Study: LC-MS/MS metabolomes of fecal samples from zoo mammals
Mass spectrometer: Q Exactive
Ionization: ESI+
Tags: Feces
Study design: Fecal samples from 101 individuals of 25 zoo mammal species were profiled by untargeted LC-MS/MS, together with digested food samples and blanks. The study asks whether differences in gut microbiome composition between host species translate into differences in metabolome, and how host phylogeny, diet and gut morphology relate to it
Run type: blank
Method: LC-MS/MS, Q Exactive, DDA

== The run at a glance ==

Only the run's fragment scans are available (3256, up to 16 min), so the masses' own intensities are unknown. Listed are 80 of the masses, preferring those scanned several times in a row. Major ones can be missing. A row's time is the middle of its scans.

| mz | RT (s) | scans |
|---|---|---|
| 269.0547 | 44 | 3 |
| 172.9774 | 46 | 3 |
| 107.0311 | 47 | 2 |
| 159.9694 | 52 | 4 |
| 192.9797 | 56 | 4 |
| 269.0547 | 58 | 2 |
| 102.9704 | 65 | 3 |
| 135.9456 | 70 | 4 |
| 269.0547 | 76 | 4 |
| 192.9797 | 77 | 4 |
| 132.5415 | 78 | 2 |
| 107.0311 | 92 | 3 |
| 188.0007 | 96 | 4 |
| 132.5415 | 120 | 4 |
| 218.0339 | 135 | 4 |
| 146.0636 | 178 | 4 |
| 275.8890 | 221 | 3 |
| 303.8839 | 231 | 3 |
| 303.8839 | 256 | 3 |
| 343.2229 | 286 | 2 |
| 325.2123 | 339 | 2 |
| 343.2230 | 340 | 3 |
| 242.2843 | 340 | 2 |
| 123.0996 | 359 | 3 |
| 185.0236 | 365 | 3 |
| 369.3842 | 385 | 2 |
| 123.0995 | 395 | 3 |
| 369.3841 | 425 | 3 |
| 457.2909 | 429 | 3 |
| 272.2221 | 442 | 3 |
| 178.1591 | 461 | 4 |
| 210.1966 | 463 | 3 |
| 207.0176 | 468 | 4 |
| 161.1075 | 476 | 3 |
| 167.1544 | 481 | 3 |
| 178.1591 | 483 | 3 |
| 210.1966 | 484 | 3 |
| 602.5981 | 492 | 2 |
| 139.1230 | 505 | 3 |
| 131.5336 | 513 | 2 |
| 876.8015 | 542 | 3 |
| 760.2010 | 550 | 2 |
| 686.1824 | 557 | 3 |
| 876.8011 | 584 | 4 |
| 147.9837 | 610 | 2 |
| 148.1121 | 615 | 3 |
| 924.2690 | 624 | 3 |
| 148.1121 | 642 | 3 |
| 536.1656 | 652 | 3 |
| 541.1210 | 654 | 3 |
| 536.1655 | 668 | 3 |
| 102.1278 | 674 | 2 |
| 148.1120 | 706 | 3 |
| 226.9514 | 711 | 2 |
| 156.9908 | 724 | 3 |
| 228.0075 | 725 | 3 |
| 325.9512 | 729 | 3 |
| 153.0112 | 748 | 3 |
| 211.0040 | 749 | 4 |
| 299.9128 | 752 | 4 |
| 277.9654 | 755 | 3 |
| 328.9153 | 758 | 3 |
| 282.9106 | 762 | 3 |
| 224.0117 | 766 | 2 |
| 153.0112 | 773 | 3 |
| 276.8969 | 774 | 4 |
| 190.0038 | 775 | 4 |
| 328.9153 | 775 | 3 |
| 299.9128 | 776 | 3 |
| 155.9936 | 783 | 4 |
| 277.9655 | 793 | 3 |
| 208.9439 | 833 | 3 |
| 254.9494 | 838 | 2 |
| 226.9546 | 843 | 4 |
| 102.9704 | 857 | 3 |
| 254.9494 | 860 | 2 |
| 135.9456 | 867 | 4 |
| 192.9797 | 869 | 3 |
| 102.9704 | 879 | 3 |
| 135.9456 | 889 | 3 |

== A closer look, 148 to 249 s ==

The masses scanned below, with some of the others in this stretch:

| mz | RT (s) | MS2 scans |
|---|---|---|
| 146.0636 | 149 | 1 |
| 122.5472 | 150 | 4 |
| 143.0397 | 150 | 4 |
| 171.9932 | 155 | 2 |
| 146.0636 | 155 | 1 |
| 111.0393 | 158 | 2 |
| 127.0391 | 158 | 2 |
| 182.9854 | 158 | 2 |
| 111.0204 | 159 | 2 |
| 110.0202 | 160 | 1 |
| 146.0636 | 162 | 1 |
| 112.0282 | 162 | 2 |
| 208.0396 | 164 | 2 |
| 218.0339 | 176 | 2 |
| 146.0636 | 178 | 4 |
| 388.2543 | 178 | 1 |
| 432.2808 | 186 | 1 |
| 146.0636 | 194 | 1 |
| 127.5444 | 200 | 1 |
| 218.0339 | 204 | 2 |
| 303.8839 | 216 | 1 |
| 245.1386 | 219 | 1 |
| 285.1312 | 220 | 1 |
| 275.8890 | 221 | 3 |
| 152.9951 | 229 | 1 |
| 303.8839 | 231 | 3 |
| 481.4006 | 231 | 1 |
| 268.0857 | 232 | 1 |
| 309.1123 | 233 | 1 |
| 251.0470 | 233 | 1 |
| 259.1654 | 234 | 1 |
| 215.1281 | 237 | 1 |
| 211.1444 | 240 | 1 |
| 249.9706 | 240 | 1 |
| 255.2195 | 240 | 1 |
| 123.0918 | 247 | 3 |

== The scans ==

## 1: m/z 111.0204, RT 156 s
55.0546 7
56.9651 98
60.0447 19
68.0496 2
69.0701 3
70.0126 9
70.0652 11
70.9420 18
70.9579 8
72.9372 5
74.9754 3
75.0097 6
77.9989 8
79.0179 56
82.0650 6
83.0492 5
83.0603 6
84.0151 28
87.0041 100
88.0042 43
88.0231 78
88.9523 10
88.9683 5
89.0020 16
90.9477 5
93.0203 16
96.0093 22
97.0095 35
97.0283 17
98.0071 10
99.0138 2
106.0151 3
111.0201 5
No confident formula. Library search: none.

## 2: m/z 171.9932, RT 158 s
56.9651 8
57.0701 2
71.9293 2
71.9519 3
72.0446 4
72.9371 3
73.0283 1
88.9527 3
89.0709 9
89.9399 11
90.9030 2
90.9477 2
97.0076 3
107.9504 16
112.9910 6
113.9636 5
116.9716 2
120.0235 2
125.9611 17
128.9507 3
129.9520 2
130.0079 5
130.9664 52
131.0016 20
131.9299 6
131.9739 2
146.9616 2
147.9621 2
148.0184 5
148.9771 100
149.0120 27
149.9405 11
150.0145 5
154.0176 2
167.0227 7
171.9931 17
Likely inorganic or metal-containing ion. (p = 0.80)

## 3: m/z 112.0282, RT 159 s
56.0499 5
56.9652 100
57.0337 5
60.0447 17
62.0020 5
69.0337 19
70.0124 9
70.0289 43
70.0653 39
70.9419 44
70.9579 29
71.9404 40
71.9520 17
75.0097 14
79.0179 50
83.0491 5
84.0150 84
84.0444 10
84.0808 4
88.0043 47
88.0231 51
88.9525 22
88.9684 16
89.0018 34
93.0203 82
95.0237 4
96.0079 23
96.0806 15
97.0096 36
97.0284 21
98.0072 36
No confident formula. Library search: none.

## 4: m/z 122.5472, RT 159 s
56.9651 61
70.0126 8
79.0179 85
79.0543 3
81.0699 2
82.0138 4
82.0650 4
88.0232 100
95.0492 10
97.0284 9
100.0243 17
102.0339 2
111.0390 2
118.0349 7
No confident formula. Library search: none.

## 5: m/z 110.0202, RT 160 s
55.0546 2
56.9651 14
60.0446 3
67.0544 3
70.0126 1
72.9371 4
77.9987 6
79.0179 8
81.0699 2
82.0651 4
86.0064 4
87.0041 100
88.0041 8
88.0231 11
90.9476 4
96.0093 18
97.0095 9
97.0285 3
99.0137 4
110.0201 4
Likely inorganic or metal-containing ion. A better scan would help confirm this. (p = 0.90)

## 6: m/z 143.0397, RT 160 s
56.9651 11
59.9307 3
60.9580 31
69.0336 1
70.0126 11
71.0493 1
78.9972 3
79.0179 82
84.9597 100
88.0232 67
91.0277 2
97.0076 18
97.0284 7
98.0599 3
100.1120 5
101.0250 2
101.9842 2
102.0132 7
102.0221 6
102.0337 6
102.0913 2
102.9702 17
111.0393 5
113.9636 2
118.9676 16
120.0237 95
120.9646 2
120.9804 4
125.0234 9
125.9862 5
No confident formula. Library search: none.

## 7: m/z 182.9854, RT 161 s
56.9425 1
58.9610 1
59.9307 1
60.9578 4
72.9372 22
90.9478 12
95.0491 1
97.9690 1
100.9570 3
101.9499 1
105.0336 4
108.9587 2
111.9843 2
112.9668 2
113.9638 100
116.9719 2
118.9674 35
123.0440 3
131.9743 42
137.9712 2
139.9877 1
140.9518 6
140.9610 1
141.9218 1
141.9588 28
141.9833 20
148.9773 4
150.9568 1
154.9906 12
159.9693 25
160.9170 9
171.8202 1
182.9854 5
Likely inorganic or metal-containing ion. (p = 0.80)

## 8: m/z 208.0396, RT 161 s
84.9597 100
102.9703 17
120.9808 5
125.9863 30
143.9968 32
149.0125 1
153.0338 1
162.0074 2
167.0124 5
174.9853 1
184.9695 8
Likely calcium adduct ion: CaC7H10N3O2+. (p = 0.80)

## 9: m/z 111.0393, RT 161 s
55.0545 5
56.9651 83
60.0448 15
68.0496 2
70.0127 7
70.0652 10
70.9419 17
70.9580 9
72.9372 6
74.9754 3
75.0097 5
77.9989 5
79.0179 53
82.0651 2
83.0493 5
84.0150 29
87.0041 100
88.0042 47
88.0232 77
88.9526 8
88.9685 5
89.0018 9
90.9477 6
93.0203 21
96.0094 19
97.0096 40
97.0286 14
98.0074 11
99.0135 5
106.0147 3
No confident formula. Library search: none.

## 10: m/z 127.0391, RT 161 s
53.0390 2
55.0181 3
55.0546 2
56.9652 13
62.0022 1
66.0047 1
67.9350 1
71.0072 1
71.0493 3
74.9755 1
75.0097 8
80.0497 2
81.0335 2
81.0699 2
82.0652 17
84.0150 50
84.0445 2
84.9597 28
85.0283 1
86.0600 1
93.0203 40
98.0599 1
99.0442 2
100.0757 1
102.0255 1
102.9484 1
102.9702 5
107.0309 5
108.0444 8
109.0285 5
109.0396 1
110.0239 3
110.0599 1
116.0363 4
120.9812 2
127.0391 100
Precursor loses H2O to 109.0285. Tentative composition C6H7O3+. Some main peaks are unassigned, so the spectrum may be mixed.

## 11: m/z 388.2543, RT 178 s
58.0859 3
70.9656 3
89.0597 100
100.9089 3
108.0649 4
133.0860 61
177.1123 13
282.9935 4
[M+NH4]+ of C16H34O9: Octaethylene glycol, OCCOCCOCCOCCOCCOCCOCCOCCO. (p = 0.91).
Candidates for C16H34O9 [M+NH4]+, with the chance of each: 91% Octaethylene glycol, OCCOCCOCCOCCOCCOCCOCCOCCO; 9% other

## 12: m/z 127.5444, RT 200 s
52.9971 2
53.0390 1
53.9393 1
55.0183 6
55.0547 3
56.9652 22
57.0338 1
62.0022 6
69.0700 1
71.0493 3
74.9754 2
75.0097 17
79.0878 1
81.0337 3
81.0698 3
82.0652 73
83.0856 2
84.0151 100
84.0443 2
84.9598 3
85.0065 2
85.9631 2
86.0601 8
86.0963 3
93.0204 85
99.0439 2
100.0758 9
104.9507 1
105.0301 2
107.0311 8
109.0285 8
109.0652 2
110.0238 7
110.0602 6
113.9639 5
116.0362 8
No confident formula. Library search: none.

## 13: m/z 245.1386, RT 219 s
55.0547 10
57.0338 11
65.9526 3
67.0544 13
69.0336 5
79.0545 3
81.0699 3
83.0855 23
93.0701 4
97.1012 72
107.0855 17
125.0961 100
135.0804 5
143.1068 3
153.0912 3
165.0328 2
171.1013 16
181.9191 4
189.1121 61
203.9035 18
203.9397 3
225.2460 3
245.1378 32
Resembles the [M+H]+ spectrum of Diethyl 2-methyl-3-oxosuccinate (CCOC(=O)C(=O)C(C)C(=O)OCC, m/z 203.0914); the precursor differs by +C3H6. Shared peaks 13, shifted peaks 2. Formula C12H20O5, [M+H]+. The formula is firmer than the structure.

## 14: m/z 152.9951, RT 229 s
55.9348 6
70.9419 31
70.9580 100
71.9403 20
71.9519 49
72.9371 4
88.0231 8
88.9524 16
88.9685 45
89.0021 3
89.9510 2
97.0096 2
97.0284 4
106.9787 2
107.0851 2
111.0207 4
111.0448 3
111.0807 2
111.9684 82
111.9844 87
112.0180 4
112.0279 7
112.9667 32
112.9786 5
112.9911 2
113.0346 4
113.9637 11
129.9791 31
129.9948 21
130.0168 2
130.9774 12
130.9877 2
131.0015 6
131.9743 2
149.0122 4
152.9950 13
Likely inorganic or metal-containing ion. (p = 0.80)

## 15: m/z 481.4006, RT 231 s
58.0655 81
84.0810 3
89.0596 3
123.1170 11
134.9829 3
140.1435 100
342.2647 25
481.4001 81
Putatively Bis(2,2,6,6-tetramethyl-4-piperidyl)sebacate (C28H52N2O4, [M+H]+): CC1(C)CC(OC(=O)CCCCCCCCC(=O)OC2CC(C)(C)NC(C)(C)C2)CC(C)(C)N1 No standard was run, so an isomer is possible.

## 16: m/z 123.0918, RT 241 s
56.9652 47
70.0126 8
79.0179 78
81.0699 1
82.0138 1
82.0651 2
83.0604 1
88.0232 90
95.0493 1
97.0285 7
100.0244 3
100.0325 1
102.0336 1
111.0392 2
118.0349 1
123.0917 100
Tentative composition C7H11N2+. This spectrum alone may not be enough to confirm it. Some main peaks are unassigned, so the spectrum may be mixed.

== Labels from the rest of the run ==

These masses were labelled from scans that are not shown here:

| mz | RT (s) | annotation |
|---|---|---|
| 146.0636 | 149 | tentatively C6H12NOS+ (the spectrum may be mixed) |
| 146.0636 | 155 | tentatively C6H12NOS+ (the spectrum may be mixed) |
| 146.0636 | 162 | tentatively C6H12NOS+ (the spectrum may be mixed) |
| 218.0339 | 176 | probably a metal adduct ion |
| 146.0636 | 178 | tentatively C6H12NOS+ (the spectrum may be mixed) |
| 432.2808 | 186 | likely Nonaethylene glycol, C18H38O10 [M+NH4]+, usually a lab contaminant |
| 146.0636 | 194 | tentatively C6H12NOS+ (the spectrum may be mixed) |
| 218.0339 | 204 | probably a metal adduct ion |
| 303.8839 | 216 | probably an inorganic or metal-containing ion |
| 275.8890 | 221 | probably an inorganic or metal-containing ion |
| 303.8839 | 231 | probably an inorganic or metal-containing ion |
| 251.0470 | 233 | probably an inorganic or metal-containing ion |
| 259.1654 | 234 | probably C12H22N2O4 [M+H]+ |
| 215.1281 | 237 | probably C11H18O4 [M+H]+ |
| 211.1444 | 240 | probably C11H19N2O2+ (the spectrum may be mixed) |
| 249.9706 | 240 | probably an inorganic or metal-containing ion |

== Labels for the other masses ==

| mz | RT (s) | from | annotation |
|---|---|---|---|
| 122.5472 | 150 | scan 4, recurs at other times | unknown (perhaps background, or a peak's tail) |
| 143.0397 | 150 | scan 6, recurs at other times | unknown (perhaps background, or a peak's tail) |
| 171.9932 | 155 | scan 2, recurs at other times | probably an inorganic or metal-containing ion (perhaps background, or a peak's tail) |
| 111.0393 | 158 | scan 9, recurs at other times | unknown (perhaps background, or a peak's tail) |
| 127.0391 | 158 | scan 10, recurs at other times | tentatively C6H7O3+ (the spectrum may be mixed) (perhaps background, or a peak's tail) |
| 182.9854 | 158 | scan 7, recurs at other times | probably an inorganic or metal-containing ion (perhaps background, or a peak's tail) |
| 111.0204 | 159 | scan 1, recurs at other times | unknown (perhaps background, or a peak's tail) |
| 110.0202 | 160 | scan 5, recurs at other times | probably an inorganic or metal-containing ion (perhaps background, or a peak's tail) |
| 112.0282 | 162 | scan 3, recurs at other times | unknown (perhaps background, or a peak's tail) |
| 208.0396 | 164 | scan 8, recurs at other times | probably a calcium adduct ion (perhaps background, or a peak's tail) |
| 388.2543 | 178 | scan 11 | Octaethylene glycol, C16H34O9 [M+NH4]+, usually a lab contaminant |
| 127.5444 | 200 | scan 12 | unknown |
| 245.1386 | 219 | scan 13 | probably C12H20O5 [M+H]+ |
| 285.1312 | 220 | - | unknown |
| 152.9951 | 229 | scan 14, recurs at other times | probably an inorganic or metal-containing ion (perhaps background, or a peak's tail) |
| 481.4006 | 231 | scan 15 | putatively Bis(2,2,6,6-tetramethyl-4-piperidyl)sebacate, C28H52N2O4 [M+H]+, usually a lab contaminant |
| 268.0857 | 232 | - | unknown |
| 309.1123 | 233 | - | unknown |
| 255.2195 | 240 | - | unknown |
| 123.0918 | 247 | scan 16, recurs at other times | tentatively C7H11N2+ (the spectrum may be mixed) (perhaps background, or a peak's tail) |